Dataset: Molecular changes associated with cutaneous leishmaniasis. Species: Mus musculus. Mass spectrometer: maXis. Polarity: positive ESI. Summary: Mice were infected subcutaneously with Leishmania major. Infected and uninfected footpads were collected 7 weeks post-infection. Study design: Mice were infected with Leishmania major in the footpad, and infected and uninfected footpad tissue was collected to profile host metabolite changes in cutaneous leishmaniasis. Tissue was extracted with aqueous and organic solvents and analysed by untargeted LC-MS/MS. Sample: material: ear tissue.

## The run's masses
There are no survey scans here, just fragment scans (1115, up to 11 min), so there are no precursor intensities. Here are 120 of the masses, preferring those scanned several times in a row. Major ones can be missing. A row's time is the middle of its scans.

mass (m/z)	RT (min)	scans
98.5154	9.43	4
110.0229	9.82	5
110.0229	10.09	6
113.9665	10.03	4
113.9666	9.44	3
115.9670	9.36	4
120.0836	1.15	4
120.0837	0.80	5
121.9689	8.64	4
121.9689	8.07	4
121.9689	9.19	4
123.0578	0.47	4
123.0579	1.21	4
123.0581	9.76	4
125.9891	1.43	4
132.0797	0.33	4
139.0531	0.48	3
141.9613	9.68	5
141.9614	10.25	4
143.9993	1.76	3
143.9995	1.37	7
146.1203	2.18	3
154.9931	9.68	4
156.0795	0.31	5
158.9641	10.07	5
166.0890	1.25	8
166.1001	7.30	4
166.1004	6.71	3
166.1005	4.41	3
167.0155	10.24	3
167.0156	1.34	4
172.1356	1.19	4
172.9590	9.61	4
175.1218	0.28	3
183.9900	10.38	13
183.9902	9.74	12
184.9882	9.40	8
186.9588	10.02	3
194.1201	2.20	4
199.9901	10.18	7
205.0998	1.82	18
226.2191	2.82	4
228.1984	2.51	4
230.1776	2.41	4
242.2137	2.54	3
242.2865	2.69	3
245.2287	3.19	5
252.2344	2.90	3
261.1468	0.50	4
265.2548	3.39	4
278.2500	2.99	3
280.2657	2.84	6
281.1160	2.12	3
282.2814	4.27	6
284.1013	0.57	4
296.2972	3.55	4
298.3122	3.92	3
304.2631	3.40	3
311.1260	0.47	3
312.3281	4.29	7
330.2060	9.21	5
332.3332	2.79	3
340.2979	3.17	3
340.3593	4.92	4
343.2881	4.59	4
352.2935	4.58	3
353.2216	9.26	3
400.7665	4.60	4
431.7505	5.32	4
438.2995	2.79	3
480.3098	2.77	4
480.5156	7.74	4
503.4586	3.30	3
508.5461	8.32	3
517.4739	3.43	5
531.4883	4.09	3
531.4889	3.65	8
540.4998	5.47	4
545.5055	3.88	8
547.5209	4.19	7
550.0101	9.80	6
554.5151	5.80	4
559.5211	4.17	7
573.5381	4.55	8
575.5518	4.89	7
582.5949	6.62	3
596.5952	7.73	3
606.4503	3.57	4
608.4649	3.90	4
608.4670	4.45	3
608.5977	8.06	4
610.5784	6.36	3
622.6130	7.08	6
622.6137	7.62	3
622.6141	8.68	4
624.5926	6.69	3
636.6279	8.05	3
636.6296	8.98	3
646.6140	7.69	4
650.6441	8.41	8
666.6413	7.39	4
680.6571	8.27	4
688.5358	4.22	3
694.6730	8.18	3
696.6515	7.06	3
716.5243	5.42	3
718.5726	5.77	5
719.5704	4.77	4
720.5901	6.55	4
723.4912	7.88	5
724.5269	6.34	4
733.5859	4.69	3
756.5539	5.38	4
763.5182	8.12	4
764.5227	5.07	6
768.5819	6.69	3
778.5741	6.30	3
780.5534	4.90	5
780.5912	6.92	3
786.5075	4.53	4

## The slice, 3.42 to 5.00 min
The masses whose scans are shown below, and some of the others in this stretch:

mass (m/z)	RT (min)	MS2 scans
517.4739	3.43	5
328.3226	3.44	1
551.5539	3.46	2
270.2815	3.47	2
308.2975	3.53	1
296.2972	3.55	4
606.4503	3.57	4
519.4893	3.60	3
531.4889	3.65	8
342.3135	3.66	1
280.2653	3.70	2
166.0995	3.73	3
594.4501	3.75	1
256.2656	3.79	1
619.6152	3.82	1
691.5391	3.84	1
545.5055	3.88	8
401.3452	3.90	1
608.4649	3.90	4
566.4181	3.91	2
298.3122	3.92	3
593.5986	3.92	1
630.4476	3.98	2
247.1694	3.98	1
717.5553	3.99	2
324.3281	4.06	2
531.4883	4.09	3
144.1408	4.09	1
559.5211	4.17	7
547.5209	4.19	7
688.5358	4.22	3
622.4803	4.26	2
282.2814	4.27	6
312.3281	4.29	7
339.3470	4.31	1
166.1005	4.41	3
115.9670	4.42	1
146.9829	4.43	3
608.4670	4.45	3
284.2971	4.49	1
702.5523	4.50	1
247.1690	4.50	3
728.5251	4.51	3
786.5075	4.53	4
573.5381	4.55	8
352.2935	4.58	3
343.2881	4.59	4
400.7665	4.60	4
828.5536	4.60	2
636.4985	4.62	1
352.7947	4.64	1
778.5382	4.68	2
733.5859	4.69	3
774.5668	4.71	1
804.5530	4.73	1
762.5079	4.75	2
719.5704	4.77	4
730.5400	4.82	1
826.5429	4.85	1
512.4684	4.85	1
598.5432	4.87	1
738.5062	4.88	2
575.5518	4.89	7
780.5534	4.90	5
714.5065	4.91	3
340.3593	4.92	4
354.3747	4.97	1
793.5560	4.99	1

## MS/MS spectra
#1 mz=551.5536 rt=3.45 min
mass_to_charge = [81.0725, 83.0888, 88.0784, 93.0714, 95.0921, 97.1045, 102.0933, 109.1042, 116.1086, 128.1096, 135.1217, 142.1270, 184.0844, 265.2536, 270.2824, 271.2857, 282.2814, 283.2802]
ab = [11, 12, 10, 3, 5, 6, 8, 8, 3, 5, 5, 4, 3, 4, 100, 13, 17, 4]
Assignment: Tentative composition C35H71N2O2+. This scan alone may not settle the call. Much of the strong signal is not assigned to this ion.

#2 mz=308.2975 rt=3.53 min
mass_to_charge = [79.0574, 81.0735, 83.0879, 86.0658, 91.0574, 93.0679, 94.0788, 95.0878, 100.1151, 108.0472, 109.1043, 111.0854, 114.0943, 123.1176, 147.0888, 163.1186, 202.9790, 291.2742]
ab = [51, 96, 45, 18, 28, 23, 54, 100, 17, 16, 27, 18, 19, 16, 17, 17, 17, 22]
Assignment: Formula: undetermined. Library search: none.

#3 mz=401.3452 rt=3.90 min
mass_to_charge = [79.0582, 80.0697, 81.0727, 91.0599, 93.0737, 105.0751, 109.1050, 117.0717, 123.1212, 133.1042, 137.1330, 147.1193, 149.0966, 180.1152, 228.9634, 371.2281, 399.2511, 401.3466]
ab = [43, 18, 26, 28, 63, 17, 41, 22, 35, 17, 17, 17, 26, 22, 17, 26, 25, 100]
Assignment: Formula: undetermined. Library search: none.

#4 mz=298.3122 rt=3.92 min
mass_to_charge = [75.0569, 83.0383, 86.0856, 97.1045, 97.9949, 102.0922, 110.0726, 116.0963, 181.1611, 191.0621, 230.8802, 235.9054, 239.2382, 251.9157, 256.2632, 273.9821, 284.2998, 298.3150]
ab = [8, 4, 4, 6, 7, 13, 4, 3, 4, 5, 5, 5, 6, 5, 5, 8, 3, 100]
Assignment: Mass differences fit C3H9N to 239.2382. Formula: undetermined. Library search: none.

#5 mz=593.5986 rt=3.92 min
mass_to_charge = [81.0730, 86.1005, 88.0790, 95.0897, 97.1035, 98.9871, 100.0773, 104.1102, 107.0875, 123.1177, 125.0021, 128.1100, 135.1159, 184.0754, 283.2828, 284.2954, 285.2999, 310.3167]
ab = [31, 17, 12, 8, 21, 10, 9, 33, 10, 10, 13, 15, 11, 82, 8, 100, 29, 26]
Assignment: Formula: undetermined. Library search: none.

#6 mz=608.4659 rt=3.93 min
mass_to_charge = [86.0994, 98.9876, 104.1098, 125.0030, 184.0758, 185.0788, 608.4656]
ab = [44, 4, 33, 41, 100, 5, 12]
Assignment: C32H66NO7P, seen as [M+H]+: LPC 24:0. (lysophosphatidylcholine).
Annotated peaks: 608.4656: C32H67NO7P+ (precursor) | 184.0758: C12H10NO+

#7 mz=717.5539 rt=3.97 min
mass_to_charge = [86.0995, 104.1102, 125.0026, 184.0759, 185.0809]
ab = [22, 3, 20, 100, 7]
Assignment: Tentative composition C39H78N2O7P+.
Annotated peaks: 184.0759: C12H10NO+

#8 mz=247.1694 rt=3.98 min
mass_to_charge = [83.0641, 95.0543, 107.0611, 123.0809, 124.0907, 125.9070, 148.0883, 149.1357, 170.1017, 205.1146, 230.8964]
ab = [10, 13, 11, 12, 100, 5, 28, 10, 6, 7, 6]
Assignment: Tentative composition C16H23O2+. This scan alone may not settle the call. Much of the strong signal is not assigned to this ion.

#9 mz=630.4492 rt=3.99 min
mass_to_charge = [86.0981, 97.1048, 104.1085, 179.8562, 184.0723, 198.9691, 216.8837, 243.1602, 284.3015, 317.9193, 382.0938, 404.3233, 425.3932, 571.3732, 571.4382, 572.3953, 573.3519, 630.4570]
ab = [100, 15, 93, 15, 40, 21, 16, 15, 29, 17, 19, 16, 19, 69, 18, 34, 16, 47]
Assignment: Elutes with scan 6, and the two masses fit one molecule, C32H66NO7P, as [M+H]+ there and [M+Na]+ here. Likely the lipid LPC 24:0 (C32H66NO7P, [M+Na]+). This ion alone may not settle the call. (p = 0.76).
Annotated peaks: 571.3732: C29H57NaO7P+ | 243.1602: C13H23O4+ | 104.1085: C5H14NO+ | 86.0981: C5H12N+

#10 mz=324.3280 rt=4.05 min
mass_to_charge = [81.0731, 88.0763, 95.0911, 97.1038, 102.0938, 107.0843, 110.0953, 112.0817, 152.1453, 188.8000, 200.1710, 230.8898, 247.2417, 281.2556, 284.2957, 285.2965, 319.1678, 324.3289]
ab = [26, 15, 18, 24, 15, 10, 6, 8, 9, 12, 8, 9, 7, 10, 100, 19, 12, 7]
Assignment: Tentative composition C21H42NO+. This scan alone may not settle the call. Much of the strong signal is not assigned to this ion.

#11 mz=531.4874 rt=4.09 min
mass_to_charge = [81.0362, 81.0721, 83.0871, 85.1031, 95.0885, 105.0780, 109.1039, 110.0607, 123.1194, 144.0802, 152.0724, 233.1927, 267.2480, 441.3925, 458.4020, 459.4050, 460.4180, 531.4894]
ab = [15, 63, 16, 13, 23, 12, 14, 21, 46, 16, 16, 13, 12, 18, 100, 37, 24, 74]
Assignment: Formula: undetermined. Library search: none.

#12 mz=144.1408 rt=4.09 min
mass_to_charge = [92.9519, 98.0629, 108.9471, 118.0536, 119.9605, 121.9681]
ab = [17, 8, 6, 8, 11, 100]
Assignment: Likely inorganic or metal-containing ion. This scan alone may not settle the call. (p = 0.69)

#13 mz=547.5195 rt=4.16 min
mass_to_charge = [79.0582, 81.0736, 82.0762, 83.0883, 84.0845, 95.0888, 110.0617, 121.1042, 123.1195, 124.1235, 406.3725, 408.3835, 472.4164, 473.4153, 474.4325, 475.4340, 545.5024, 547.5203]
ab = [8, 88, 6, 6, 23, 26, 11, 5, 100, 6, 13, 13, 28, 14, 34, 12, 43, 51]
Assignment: Tentative composition C35H67N2O2+. Much of the strong signal is not assigned to this ion.

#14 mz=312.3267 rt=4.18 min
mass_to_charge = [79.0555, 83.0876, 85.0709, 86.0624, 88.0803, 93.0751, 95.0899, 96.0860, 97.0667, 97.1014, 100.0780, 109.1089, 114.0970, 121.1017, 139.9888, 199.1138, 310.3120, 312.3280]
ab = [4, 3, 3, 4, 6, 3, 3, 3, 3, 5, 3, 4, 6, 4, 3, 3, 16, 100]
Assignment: Tentative composition C20H42NO+. This scan alone may not settle the call.

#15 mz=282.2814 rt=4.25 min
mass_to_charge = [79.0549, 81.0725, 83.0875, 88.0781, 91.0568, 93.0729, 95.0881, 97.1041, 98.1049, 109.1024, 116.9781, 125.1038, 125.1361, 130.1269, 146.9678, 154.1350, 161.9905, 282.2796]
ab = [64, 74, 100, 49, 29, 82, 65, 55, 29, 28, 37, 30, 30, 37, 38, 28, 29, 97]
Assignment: Tentative composition C18H36NO+. This scan alone may not settle the call. Much of the strong signal is not assigned to this ion.

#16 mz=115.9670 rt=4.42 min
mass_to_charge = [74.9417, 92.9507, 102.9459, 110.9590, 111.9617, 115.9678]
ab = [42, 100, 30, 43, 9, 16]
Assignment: Likely inorganic or metal-containing ion. (p = 0.80)

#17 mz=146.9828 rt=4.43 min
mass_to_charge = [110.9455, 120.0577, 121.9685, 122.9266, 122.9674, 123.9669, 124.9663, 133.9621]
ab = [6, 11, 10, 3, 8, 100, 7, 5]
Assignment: Likely inorganic or metal-containing ion. Possibly formed in the source. (p = 0.80)

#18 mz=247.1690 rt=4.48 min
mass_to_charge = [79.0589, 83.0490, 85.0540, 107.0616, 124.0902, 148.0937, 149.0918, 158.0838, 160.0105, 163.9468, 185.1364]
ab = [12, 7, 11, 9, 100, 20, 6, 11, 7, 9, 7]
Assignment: Tentative composition C16H23O2+. This scan alone may not settle the call. Much of the strong signal is not assigned to this ion.

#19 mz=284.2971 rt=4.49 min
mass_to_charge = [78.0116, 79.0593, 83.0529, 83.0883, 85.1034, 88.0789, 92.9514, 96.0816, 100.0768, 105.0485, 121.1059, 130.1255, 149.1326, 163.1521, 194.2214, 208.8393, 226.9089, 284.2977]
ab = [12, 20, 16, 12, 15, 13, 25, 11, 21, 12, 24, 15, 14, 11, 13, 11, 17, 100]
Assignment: Tentative composition C18H38NO+. This scan alone may not settle the call. Much of the strong signal is not assigned to this ion.

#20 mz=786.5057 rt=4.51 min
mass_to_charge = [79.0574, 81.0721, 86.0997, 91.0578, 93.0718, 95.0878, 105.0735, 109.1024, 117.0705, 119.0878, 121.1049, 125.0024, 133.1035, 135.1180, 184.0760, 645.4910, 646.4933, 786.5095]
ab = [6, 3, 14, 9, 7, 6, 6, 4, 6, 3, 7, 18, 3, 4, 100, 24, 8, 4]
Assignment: Tentative composition C45H73NO8P+. This scan alone may not settle the call. (p = 0.59).
Annotated peaks: 786.5095: C45H73NO8P+ (precursor) | 645.4910: C43H65O4+ | 184.0760: C12H10NO+ | 135.1180: C10H15+ | 117.0705: C9H9+ | 109.1024: C8H13+

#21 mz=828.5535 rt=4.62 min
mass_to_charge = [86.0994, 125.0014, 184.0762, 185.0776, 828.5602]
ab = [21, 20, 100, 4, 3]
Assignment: Likely the lipid PC 40:9 (C48H78NO8P, [M+H]+). (p = 0.88).
Annotated peaks: 828.5602: C48H79NO8P+ (precursor) | 184.0762: C12H10NO+ | 125.0014: C2H6O4P+

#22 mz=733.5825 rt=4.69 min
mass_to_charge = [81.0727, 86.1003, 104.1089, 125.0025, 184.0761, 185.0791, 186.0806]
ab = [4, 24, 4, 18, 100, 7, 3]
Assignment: Tentatively the lipid SM 35:1;O3 (C40H81N2O7P, [M+H]+). (p = 0.68).
Annotated peaks: 184.0761: C12H10NO+

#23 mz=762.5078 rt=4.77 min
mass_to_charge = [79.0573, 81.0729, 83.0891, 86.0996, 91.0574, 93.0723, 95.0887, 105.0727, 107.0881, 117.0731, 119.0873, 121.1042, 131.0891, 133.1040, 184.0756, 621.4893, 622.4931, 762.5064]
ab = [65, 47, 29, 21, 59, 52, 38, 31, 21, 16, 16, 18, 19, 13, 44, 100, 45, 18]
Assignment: Ion formula C43H73NO8P+; adduct and structure open. Much of the strong signal is not assigned to this ion.

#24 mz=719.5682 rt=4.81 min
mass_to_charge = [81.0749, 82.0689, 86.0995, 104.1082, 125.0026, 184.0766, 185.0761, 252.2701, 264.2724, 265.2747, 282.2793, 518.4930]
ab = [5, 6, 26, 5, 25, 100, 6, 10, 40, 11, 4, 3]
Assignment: Tentative composition C39H80N2O7P+. (p = 0.74). Class: Glycerophospholipids.
Annotated peaks: 282.2793: C18H36NO+ | 252.2701: C17H34N+ | 184.0766: C12H10NO+ | 104.1082: C5H14NO+

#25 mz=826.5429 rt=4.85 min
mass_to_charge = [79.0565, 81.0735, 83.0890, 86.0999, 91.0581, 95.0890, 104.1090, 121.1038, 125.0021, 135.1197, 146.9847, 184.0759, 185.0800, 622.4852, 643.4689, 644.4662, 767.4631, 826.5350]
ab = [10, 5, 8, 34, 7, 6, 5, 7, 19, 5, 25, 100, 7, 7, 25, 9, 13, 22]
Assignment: Tentative composition C48H77NO8P+. (p = 0.74). Class: Glycerophospholipids.
Annotated peaks: 826.5350: C48H77NO8P+ (precursor) | 767.4631: C45H68O8P+ | 184.0759: C12H10NO+ | 146.9847: C4H4O4P+

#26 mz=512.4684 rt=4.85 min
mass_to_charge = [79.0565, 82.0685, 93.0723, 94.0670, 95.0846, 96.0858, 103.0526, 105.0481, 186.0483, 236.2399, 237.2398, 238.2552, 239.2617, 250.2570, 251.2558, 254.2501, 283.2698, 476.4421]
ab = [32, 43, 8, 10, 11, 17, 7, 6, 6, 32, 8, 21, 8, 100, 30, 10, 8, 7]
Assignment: Tentative composition C31H62NO4+. Much of the strong signal is not assigned to this ion.

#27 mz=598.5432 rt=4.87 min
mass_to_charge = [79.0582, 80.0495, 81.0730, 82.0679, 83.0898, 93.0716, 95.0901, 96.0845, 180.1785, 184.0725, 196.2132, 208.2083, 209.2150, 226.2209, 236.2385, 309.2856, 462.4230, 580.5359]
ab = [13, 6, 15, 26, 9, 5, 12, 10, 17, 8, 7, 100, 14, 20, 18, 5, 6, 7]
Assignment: Tentatively the lipid Cer 36:1;O4 (C36H71NO5, [M+H]+). This scan alone may not settle the call. (p = 0.50).
Annotated peaks: 580.5359: C36H70NO4+ | 236.2385: C16H30N+ | 208.2083: C14H26N+ | 80.0495: C5H6N+

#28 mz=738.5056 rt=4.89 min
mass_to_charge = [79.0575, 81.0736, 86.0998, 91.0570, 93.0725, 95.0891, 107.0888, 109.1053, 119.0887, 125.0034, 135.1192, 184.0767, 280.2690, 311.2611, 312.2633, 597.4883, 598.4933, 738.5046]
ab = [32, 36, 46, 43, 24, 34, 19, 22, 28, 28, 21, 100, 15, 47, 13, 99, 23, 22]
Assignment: Ion formula C41H73NO8P+; adduct and structure open. This scan alone may not settle the call. Much of the strong signal is not assigned to this ion.

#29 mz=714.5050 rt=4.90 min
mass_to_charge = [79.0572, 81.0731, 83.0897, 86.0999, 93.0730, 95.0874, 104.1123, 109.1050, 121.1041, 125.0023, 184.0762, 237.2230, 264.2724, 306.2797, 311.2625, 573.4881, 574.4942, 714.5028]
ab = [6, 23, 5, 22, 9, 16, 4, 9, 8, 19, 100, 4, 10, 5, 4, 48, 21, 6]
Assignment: Tentative composition C39H73NO8P+. (p = 0.82).
Annotated peaks: 714.5028: C39H73NO8P+ (precursor) | 573.4881: C37H65O4+ | 306.2797: C20H36NO+ | 237.2230: C16H29O+ | 184.0762: C12H10NO+

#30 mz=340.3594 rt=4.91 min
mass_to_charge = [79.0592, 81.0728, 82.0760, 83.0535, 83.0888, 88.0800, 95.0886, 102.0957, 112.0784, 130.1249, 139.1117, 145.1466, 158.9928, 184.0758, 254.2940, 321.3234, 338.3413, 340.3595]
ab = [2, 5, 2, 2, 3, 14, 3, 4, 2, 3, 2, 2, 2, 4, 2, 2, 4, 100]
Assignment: Tentative composition C22H46NO+. This scan alone may not settle the call.

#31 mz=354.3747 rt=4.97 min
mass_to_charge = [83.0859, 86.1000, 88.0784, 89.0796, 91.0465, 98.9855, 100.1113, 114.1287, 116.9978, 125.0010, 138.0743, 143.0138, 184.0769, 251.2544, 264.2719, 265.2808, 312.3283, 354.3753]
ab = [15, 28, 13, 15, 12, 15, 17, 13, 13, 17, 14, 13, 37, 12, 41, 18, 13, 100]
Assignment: Mass differences fit C3H6 to 312.3283. Formula: undetermined. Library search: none.

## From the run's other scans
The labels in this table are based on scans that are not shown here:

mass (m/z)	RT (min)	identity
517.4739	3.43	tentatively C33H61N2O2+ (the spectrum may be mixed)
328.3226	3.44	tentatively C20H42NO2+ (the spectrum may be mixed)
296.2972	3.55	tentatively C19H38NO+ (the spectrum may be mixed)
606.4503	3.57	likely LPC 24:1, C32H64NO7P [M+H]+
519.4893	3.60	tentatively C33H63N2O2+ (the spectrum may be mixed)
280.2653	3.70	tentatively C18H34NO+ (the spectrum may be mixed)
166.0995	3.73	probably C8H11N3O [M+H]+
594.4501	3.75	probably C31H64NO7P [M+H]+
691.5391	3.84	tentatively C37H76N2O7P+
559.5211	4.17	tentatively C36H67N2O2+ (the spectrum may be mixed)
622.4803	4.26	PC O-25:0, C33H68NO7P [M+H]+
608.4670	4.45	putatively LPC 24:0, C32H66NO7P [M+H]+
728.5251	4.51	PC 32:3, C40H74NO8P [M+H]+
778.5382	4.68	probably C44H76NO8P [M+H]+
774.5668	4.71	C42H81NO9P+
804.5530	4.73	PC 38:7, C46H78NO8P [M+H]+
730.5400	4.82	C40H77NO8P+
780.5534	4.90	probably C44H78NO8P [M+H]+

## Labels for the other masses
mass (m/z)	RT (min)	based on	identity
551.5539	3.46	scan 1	tentatively C35H71N2O2+ (the spectrum may be mixed)
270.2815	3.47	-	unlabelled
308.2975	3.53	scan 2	unlabelled
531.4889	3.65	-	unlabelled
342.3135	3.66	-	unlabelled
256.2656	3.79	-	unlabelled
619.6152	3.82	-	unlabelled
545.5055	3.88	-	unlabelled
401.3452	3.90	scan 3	unlabelled
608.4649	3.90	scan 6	putatively LPC 24:0, C32H66NO7P [M+H]+
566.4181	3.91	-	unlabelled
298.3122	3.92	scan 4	unlabelled
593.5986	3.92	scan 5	unlabelled
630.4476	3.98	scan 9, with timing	probably [M+Na]+ of the molecule that gives 608.4649 (putatively LPC 24:0)
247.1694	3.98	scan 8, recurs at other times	tentatively C16H23O2+ (the spectrum may be mixed) (perhaps background, or a peak's tail)
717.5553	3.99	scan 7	tentatively C39H78N2O7P+
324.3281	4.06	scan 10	tentatively C21H42NO+ (the spectrum may be mixed)
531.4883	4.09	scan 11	unlabelled
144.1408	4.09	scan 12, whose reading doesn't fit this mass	unlabelled
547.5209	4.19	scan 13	tentatively C35H67N2O2+ (the spectrum may be mixed)
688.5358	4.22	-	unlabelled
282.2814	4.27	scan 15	tentatively C18H36NO+ (the spectrum may be mixed)
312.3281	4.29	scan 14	tentatively C20H42NO+
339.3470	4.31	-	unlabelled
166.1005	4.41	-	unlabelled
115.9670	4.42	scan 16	probably an inorganic or metal-containing ion
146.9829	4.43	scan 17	probably an inorganic or metal-containing ion
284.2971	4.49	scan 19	tentatively C18H38NO+ (the spectrum may be mixed)
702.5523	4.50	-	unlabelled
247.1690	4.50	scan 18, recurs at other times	tentatively C16H23O2+ (the spectrum may be mixed) (perhaps background, or a peak's tail)
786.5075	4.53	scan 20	tentatively C45H73NO8P+
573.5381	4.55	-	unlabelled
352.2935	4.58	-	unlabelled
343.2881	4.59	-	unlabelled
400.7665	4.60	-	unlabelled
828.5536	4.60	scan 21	likely PC 40:9, C48H78NO8P [M+H]+
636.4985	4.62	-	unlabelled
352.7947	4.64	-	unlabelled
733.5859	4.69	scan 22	tentatively SM 35:1;O3, C40H81N2O7P [M+H]+
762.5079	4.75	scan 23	probably C43H73NO8P+ (the spectrum may be mixed)
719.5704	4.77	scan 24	tentatively C39H80N2O7P+
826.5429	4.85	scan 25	tentatively C48H77NO8P+
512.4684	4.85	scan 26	tentatively C31H62NO4+ (the spectrum may be mixed)
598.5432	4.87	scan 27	tentatively Cer 36:1;O4, C36H71NO5 [M+H]+
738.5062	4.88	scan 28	probably C41H73NO8P+ (the spectrum may be mixed)
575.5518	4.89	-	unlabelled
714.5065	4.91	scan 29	tentatively C39H73NO8P+
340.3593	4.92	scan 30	tentatively C22H46NO+
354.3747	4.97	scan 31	unlabelled
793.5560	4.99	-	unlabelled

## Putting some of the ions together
- At 3.90 min, 2 masses probably come from one molecule, putatively LPC 24:0 (C32H66NO7P): 608.4649 [M+H]+ and 630.4476 [M+Na]+.